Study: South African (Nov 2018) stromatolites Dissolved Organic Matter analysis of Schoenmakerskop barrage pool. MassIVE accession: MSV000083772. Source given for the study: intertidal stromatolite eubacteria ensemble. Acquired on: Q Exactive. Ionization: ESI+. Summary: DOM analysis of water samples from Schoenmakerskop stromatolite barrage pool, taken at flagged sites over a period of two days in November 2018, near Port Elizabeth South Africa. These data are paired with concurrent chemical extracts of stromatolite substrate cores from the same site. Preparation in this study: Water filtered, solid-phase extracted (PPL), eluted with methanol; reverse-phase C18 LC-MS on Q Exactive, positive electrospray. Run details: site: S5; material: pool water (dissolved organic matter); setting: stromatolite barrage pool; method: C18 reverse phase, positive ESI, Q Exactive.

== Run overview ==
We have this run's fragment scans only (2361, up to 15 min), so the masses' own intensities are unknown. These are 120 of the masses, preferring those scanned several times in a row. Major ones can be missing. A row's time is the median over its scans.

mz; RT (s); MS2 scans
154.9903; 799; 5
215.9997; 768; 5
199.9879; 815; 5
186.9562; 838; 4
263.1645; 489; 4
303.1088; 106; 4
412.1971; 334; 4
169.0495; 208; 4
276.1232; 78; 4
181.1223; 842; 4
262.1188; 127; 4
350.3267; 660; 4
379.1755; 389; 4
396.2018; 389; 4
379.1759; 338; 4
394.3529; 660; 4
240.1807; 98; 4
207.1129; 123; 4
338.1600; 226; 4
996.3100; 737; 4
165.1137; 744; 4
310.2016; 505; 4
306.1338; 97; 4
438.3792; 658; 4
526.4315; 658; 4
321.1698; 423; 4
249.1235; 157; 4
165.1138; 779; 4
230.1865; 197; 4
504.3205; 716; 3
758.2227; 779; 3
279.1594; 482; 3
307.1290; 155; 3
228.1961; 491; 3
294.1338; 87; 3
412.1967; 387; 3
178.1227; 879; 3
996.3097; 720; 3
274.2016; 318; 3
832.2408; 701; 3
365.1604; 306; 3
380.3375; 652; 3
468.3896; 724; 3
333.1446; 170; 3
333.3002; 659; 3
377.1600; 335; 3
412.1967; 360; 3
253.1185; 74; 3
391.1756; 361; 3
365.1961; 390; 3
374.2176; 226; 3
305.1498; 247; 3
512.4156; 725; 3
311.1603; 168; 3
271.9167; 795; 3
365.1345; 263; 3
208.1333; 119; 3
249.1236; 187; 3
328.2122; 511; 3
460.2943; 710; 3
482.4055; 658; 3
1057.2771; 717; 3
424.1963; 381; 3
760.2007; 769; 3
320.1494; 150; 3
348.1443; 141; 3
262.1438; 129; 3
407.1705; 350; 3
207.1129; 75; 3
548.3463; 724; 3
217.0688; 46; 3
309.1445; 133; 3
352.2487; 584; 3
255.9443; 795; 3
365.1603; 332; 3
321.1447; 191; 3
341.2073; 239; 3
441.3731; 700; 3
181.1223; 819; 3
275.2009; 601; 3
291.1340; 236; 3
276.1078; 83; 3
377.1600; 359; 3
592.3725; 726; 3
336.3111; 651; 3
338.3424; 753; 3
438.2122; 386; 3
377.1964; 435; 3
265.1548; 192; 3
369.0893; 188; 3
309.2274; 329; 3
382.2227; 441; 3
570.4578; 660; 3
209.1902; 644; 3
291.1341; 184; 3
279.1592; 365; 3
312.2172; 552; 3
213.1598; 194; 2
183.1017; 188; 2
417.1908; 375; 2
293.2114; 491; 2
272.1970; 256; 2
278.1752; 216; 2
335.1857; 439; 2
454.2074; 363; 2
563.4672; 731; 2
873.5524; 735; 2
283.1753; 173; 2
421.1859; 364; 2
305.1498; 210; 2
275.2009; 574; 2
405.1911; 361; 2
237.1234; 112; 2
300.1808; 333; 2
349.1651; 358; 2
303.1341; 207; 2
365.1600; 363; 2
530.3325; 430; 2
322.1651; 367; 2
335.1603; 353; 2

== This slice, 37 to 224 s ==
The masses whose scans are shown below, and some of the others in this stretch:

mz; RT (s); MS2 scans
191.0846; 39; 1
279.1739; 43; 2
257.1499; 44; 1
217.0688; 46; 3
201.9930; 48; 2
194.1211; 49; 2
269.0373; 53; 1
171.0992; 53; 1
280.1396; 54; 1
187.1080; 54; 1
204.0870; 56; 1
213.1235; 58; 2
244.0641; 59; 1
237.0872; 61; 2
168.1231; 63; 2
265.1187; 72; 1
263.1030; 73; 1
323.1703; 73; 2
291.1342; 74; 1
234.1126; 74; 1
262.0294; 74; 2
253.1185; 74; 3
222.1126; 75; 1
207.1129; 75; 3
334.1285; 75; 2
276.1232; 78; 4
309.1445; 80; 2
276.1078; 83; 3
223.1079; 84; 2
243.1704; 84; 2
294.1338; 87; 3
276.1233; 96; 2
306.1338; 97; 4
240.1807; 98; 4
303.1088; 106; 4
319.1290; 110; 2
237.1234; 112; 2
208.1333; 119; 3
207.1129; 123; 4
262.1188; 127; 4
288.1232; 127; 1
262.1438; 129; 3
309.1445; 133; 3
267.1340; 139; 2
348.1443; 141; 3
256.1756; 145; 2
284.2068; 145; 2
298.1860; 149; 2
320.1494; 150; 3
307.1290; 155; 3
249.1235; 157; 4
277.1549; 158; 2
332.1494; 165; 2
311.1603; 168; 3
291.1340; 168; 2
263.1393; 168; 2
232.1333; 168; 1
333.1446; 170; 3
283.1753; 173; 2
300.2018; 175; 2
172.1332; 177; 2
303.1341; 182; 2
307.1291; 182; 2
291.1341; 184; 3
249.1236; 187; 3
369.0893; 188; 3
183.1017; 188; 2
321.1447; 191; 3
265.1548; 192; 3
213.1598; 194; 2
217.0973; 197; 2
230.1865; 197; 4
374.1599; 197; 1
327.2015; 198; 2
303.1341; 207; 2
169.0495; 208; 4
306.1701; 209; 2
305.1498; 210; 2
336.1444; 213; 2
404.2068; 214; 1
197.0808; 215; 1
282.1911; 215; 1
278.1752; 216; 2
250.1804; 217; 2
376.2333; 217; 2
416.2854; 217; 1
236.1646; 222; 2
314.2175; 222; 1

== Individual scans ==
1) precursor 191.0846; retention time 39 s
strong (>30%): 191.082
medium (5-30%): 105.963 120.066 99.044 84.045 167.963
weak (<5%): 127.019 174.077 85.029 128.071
Low-mass fragments fit 128.071 C6H10NO2+, 99.044 C5H7O2+, 85.029 C4H5O2+, 84.045 C4H6NO+. Commonly read as 84.045 (glutamate or glutamine fragment), though other structures fit. Formula: undetermined. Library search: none.

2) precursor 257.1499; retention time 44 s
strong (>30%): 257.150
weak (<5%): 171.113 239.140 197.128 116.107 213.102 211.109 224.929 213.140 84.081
Ion formula C12H21N2O4+; adduct and structure open.
Peak formulas, by exact mass:
- 257.150 = C12H21N2O4+ precursor
- 239.140 = C12H19N2O3+ (H2O lost)
- 197.128 = C10H17N2O2+ (C2H4O2 lost)
- 171.113 = C8H15N2O2+ (C4H6O2 lost)
- 116.107 = C6H14NO+ (C6H7NO3 lost)
- 84.081 = C5H10N+ (C7H11NO4 lost)

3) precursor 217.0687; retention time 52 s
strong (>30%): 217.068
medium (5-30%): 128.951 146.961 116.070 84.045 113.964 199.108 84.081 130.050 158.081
Low-mass fragments fit 84.045 C4H6NO+. Commonly read as 84.045 (glutamate or glutamine fragment), though other structures fit. Formula: undetermined. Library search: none.

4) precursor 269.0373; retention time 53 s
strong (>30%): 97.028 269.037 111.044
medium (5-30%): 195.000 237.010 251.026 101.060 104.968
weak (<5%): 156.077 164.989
Losses from the precursor: CH4O to 237.010. Formula: undetermined. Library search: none.

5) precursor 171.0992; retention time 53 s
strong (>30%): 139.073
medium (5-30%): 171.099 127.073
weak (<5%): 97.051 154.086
[M+H]+ of C5H10N6O, probably 2-N-(methoxymethyl)-1,3,5-triazine-2,4,6-triamine, COCNc1nc(N)nc(N)n1. Class: Triazines.
Structure candidates for C5H10N6O [M+H]+, most likely first:
- 2-N-(methoxymethyl)-1,3,5-triazine-2,4,6-triamine, COCNc1nc(N)nc(N)n1 (0.72)
- something else (0.28)

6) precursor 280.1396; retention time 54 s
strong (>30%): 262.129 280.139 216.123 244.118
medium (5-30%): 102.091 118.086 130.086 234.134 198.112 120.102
C11H22NO7+; most likely C11H21NO7 as [M+H]+. No structure assigned. Class: Carboxylic acids and derivatives.
Structure candidates for C11H21NO7 [M+H]+, most likely first:
- N-(1-Deoxy-1-fructosyl)valine, CC(C)C(NCC1(O)OC(CO)C(O)C1O)C(=O)O (0.09)
- N-(1-deoxy-fructopyranos-1-yl)-valine betaine, CC(C)C(NCC1(O)OCC(O)C(O)C1O)C(=O)O (0.07)
- CC(C)C(NCC(=O)C(O)C(O)C(O)CO)C(=O)O (0.05)
- CC(C)C(NC(C=O)C(O)C(O)C(O)CO)C(=O)O (0.04)
- something else (0.75)
Peak formulas, by exact mass:
- 280.139 = C11H22NO7+ precursor
- 262.129 = C11H20NO6+ (H2O lost)
- 244.118 = C11H18NO5+ (2 H2O lost)
- 234.134 = C10H20NO5+ (CH2O2 lost)
- 216.123 = C10H18NO4+ (CH2O2 + H2O lost)
- 198.112 = C10H16NO3+
- 130.086 = C6H12NO2+ (C5H10O5 lost)
- 120.102 = C5H14NO2+ (C6H8O5 lost)
- 118.086 = C5H12NO2+ (C6H10O5 lost)
- 102.091 = C5H12NO+ (C6H10O6 lost)

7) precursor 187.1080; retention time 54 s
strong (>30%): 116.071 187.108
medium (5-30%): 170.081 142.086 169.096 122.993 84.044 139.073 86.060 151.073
C8H15N2O3+; most likely C8H14N2O3 as [M+H]+. No structure assigned.
Structure candidates for C8H14N2O3 [M+H]+, most likely first:
- Alanyl-proline, CC(N)C(=O)N1CCCC1C(=O)O (0.42)
- something else (0.58)
Peak formulas, by exact mass:
- 187.108 = C8H15N2O3+ precursor
- 170.081 = C8H12NO3+ (NH3 lost)
- 142.086 = C7H12NO2+ (CH3NO lost)
- 116.071 = C5H10NO2+ (C3H5NO lost)
- 86.060 = C4H8NO+ (C4H7NO2 lost)
- 84.044 = C4H6NO+ (C4H9NO2 lost)

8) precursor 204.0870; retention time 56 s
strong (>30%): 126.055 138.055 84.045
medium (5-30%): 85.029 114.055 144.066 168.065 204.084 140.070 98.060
Ion formula C8H14NO5+; adduct and structure open.
Peak formulas, by exact mass:
- 168.065 = C8H10NO3+ (2 H2O lost)
- 144.066 = C6H10NO3+ (C2H4O2 lost)
- 140.070 = C7H10NO2+ (CH2O2 + H2O lost)
- 138.055 = C7H8NO2+
- 126.055 = C6H8NO2+ (C2H6O3 lost)
- 114.055 = C5H8NO2+ (C3H6O3 lost)
- 98.060 = C5H8NO+ (C3H6O4 lost)
- 85.029 = C4H5O2+ (C4H9NO3 lost)
- 84.045 = C4H6NO+ (C4H8O4 lost)

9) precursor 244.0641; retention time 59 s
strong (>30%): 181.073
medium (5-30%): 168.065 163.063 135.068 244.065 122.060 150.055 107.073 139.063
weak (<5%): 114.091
Level 4: C10H13NO4S | [M+H]+.
Peak formulas, by exact mass:
- 244.065 = C10H14NO4S+ precursor
- 181.073 = C9H11NO3+•
- 168.065 = C8H10NO3+ (C2H4OS lost)
- 163.063 = C9H9NO2+•
- 150.055 = C8H8NO2+ (C2H6O2S lost)
- 135.068 = C8H9NO+•
- 122.060 = C7H8NO+ (C3H6O3S lost)

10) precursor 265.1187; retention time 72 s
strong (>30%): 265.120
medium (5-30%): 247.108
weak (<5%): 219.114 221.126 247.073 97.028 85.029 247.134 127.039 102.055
Losses from the precursor: H2O to 247.108, CH2O2 to 219.114. Low-mass fragments fit 127.039 C6H7O3+, 102.055 C4H8NO2+, 97.028 C5H5O2+, 85.029 C4H5O2+. Formula: undetermined. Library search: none.

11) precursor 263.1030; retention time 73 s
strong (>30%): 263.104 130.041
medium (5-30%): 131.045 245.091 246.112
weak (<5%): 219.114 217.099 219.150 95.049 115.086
Losses from the precursor: CO2 to 219.114. Ranked ion formulas (unconfirmed): C13H15N2O4+, score 0.92. If right, neutral C13H14N2O4, [M+H]+. Under C13H15N2O4+: fragments: 219.114 C12H15N2O2+, 131.045 C4H7N2O3+, 115.086 C5H11N2O+, 95.049 C6H7O+. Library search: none.

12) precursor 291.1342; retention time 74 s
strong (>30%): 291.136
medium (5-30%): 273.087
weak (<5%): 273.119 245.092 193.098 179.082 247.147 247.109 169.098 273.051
Losses from the precursor: C2H6O to 245.092. Formula: undetermined. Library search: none.

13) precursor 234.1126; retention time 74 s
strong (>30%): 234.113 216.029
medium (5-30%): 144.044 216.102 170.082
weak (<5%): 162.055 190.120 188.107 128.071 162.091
Best ion formula, uncertain: C13H16NO3+.

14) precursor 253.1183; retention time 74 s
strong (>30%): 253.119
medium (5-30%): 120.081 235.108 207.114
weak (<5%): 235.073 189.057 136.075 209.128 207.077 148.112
C12H17N2O4+; most likely C12H16N2O4 as [M+H]+. No structure assigned.
Peak formulas, by exact mass:
- 253.119 = C12H17N2O4+ precursor
- 235.108 = C12H15N2O3+ (H2O lost)
- 209.128 = C11H17N2O2+ (CO2 lost)
- 207.077 = C10H11N2O3+ (C2H6O lost)
- 148.112 = C10H14N+ (C2H3NO4 lost)
- 136.075 = C8H10NO+ (C4H7NO3 lost)
- 120.081 = C8H10N+ (C4H7NO4 lost)

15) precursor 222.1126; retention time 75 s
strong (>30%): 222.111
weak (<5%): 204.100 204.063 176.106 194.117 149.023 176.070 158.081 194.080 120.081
C12H16NO3+; most likely C12H15NO3 as [M+H]+. No structure assigned.
Peak formulas, by exact mass:
- 222.111 = C12H16NO3+ precursor
- 194.117 = C11H16NO2+ (CO lost)
- 176.070 = C10H10NO2+ (C2H6O lost)
- 158.081 = C7H12NO3+ (C5H4 lost)
- 149.023 = C8H5O3+ (C4H11N lost)
- 120.081 = C8H10N+ (C4H6O3 lost)

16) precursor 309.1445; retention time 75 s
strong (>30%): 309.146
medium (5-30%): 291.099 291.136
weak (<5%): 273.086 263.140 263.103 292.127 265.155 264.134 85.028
Ion formula C15H21N2O5+; adduct and structure open. A better scan would help confirm this.

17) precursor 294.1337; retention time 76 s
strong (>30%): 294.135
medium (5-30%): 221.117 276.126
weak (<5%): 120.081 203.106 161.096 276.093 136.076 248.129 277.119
Low-mass fragments fit 161.096 C11H13O+, 136.076 C8H10NO+, 120.081 C8H10N+. Commonly read as 136.076 (tyrosine immonium), 120.081 (phenylalanine immonium), though other structures fit. Formula: undetermined. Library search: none.

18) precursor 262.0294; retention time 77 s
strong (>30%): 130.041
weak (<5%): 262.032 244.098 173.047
Tentatively Emtricitabine carboxylic acid, Nc1nc(=O)n(C2CSC(C(=O)O)O2)cc1F (C8H8FN3O4S, [M+H]+).
Structure candidates for C8H8FN3O4S [M+H]+, most likely first:
- Emtricitabine carboxylic acid, Nc1nc(=O)n(C2CSC(C(=O)O)O2)cc1F (0.60)
- something else (0.40)
Peak formulas, by exact mass:
- 262.032 = C8H9FN3O4S+ precursor
- 130.041 = C4H5FN3O+ (C4H4O3S lost)

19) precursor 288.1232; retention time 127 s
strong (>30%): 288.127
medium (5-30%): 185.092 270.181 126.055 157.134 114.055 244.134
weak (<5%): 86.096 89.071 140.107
Losses from the precursor: CO2 to 244.134. Low-mass fragments fit 157.134 C8H17N2O+, 140.107 C8H14NO+, 126.055 C6H8NO2+, 114.055 C5H8NO2+, 89.071 C3H9N2O+, 86.096 C5H12N+. Commonly read as 86.096 (leucine or isoleucine immonium), though other structures fit. Formula: undetermined. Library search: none.

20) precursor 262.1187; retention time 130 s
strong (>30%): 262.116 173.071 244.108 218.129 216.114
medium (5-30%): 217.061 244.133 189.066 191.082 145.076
C13H16N3O3+; most likely C13H15N3O3 as [M+H]+. No structure assigned.
Peak formulas, by exact mass:
- 262.116 = C13H16N3O3+ precursor
- 244.108 = C13H14N3O2+ (H2O lost)
- 218.129 = C12H16N3O+ (CO2 lost)
- 217.061 = C11H9N2O3+ (C2H7N lost)
- 191.082 = C10H11N2O2+ (C3H5NO lost)
- 189.066 = C10H9N2O2+ (C3H7NO lost)
- 173.071 = C10H9N2O+ (C3H7NO2 lost)
- 145.076 = C9H9N2+ (C4H7NO3 lost)

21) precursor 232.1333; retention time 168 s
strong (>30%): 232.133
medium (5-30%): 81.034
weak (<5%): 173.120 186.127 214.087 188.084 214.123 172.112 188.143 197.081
Ion formula C14H18NO2+; adduct and structure open.
Peak formulas, by exact mass:
- 232.133 = C14H18NO2+ precursor
- 214.123 = C14H16NO+ (H2O lost)
- 188.143 = C13H18N+ (CO2 lost)
- 188.084 = C12H12O2+•
- 186.127 = C13H16N+ (CH2O2 lost)
- 173.120 = C12H15N+•
- 172.112 = C12H14N+ (C2H4O2 lost)
- 81.034 = C5H5O+ (C9H13NO lost)

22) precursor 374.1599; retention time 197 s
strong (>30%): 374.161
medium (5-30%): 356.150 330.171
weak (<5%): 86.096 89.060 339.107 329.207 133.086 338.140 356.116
Best ion formula, uncertain: C20H24NO6+. This ion alone may not settle the call.
Peak formulas, by exact mass:
- 374.161 = C20H24NO6+ precursor
- 356.150 = C20H22NO5+ (H2O lost)
- 338.140 = C20H20NO4+ (2 H2O lost)
- 330.171 = C19H24NO4+ (CO2 lost)
- 89.060 = C4H9O2+
- 86.096 = C5H12N+

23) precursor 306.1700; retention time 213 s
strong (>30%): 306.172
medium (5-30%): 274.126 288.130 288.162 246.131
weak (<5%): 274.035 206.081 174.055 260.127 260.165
Ion formula C17H24NO4+; adduct and structure open. A better scan would help confirm this.

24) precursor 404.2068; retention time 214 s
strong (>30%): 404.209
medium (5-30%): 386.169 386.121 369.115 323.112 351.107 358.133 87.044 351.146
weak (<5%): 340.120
Low-mass fragments fit 87.044 C4H7O2+. Formula: undetermined. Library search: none.

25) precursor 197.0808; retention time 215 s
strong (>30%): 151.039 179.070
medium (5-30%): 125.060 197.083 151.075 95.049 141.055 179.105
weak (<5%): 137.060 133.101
Tentatively beta-Hydroxypropiovanillone, COc1cc(C(=O)CCO)ccc1O (C10H12O4, [M+H]+). Class: Organooxygen compounds.
Structure candidates for C10H12O4 [M+H]+, most likely first:
- beta-Hydroxypropiovanillone, COc1cc(C(=O)CCO)ccc1O (0.58)
- 3-hydroxy-1-(3-hydroxy-4-methoxyphenyl)propan-1-one, COc1ccc(C(=O)CCO)cc1O (0.03)
- something else (0.39)
Peak formulas, by exact mass:
- 197.083 = C10H13O4+ precursor
- 179.070 = C10H11O3+ (H2O lost)
- 151.075 = C9H11O2+ (CH2O2 lost)
- 151.039 = C8H7O3+ (C2H6O lost)
- 141.055 = C7H9O3+ (C3H4O lost)
- 137.060 = C8H9O2+ (C2H4O2 lost)
- 125.060 = C7H9O2+ (C3H4O2 lost)
- 95.049 = C6H7O+ (C4H6O3 lost)

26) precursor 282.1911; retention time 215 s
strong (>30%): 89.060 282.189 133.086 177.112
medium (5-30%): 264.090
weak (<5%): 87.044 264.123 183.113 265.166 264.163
Ranked ion formulas (unconfirmed): C12H28NO6+, score 0.69. Under C12H28NO6+: assigned ions: 177.112 C8H17O4+, 89.060 C4H9O2+. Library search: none.

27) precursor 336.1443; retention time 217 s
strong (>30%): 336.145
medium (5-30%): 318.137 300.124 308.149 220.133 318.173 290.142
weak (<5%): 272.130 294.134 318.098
Best ion formula, uncertain: C17H22NO6+.

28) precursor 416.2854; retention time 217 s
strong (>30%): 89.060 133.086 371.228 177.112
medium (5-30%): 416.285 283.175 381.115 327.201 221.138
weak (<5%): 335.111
C18H42NO9+; most likely C18H38O9 as [M+NH4]+. No structure assigned. Class: Organooxygen compounds.
Structure candidates for C18H38O9 [M+NH4]+, most likely first:
- 3,6,9,12,15,18,21,24-octaoxahexacosan-1-ol, CCOCCOCCOCCOCCOCCOCCOCCOCCO (0.41)
- something else (0.59)
Peak formulas, by exact mass:
- 416.285 = C18H42NO9+ precursor
- 371.228 = C16H35O9+ (C2H7N lost)
- 327.201 = C14H31O8+ (C4H11NO lost)
- 283.175 = C12H27O7+ (C6H15NO2 lost)
- 221.138 = C10H21O5+
- 177.112 = C8H17O4+
- 89.060 = C4H9O2+

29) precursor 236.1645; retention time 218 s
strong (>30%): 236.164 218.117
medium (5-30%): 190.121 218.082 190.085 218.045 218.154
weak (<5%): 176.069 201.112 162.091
Best ion formula, uncertain: C14H22NO2+.

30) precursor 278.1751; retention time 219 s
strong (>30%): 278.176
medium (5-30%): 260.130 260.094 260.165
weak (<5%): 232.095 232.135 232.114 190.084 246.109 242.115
Best ion formula, uncertain: C16H24NO3+. A better scan would help confirm this.

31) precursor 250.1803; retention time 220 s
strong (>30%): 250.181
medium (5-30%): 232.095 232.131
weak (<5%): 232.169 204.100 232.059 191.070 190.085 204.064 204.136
Best ion formula, uncertain: C15H24NO2+.

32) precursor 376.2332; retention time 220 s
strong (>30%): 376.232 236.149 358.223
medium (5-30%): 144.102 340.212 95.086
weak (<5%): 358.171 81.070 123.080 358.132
A weak lead: LDGTS 8:1;O, C18H33NO7, [M+H]+.
Peak formulas, by exact mass:
- 376.232 = C18H34NO7+ precursor
- 358.223 = C18H32NO6+ (H2O lost)
- 340.212 = C18H30NO5+ (2 H2O lost)
- 236.149 = C10H22NO5+ (C8H12O2 lost)
- 144.102 = C7H14NO2+
- 95.086 = C7H11+

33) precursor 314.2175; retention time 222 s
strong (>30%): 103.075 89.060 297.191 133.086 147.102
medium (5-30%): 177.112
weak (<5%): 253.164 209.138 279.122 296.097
[M+NH4]+ of C13H28O7, probably hexaethylene glycol monomethyl ether, COCCOCCOCCOCCOCCOCCO. Class: Organooxygen compounds.
Structure candidates for C13H28O7 [M+NH4]+, most likely first:
- hexaethylene glycol monomethyl ether, COCCOCCOCCOCCOCCOCCO (0.80)
- something else (0.20)
Peak formulas, by exact mass:
- 297.191 = C13H29O7+ (NH3 lost)
- 147.102 = C7H15O3+ (piece *CCOCCOCCOC)
- 103.075 = C5H11O2+ (piece *CCOCCOC)
- 89.060 = C4H9O2+

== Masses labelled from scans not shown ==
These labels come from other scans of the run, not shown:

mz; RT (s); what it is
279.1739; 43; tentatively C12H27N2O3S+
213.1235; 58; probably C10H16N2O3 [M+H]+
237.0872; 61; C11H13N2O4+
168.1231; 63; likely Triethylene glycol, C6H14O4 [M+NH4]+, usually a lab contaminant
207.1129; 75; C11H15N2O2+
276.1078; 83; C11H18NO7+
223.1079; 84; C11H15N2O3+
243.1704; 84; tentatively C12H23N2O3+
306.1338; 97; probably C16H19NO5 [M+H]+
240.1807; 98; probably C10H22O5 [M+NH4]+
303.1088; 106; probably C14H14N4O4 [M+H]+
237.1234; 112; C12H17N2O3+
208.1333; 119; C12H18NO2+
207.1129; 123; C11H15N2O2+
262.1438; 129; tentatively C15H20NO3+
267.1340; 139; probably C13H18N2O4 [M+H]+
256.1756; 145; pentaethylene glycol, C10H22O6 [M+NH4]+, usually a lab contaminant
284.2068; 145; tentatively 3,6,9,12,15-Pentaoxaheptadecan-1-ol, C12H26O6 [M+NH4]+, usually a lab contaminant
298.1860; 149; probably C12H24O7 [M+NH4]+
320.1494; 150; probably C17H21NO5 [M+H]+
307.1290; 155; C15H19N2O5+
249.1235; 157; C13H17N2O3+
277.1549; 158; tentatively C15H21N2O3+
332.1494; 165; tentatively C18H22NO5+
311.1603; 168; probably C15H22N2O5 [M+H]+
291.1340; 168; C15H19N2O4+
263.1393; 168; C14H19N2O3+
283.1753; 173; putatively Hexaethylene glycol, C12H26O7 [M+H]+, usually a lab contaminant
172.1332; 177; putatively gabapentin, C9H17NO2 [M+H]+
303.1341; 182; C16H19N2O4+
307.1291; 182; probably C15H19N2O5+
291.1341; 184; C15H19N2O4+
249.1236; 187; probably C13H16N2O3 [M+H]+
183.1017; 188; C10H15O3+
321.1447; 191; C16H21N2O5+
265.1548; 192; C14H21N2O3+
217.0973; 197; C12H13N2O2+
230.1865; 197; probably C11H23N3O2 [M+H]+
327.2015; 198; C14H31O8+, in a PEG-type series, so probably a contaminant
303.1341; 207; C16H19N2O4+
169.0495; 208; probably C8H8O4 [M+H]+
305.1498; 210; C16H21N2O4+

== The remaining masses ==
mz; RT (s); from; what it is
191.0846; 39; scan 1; unlabelled
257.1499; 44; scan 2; C12H21N2O4+
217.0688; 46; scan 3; unlabelled
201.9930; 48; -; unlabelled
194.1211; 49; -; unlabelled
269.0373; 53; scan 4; unlabelled
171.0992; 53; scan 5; likely 2-N-(methoxymethyl)-1,3,5-triazine-2,4,6-triamine, C5H10N6O [M+H]+
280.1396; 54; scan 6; probably C11H21NO7 [M+H]+
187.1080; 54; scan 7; probably C8H14N2O3 [M+H]+
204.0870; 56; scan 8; C8H14NO5+
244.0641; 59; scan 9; probably C10H13NO4S [M+H]+
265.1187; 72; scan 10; unlabelled
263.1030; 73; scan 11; unlabelled
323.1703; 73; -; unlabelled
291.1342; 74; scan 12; unlabelled
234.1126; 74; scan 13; tentatively C13H16NO3+
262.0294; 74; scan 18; tentatively Emtricitabine carboxylic acid, C8H8FN3O4S [M+H]+
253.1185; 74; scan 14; probably C12H16N2O4 [M+H]+
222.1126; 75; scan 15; probably C12H15NO3 [M+H]+
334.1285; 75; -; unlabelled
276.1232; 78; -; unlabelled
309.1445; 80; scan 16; probably C15H21N2O5+
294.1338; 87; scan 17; unlabelled
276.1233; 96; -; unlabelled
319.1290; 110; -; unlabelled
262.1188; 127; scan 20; probably C13H15N3O3 [M+H]+
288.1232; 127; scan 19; unlabelled
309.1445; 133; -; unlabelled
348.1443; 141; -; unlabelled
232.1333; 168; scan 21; C14H18NO2+
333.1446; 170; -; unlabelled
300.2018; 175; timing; probably [M+NH4]+ of the molecule that gives 283.1753 (putatively Hexaethylene glycol), usually a lab contaminant
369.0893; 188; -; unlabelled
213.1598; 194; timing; probably [M+H-NH3]+ of the molecule that gives 230.1865 (C11H23N3O2)
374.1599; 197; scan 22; tentatively C20H24NO6+
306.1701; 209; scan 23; probably C17H24NO4+
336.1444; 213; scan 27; tentatively C17H22NO6+
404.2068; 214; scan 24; unlabelled
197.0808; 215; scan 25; tentatively beta-Hydroxypropiovanillone, C10H12O4 [M+H]+
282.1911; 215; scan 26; unlabelled
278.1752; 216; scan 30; tentatively C16H24NO3+
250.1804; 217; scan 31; tentatively C15H24NO2+
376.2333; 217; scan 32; tentatively LDGTS 8:1;O, C18H33NO7 [M+H]+
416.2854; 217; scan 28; probably C18H38O9 [M+NH4]+, in a PEG-type series, so probably a contaminant
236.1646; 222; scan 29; tentatively C14H22NO2+
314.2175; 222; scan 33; likely hexaethylene glycol monomethyl ether, C13H28O7 [M+NH4]+, usually a lab contaminant

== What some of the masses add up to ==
- At 173 s, 2 masses probably come from one molecule, putatively Hexaethylene glycol (C12H26O7), usually a lab contaminant: 283.1753 [M+H]+ and 300.2018 [M+NH4]+.
- At 197 s, 2 masses probably come from one molecule, C11H23N3O2: 230.1865 [M+H]+ and 213.1598 [M+H-NH3]+.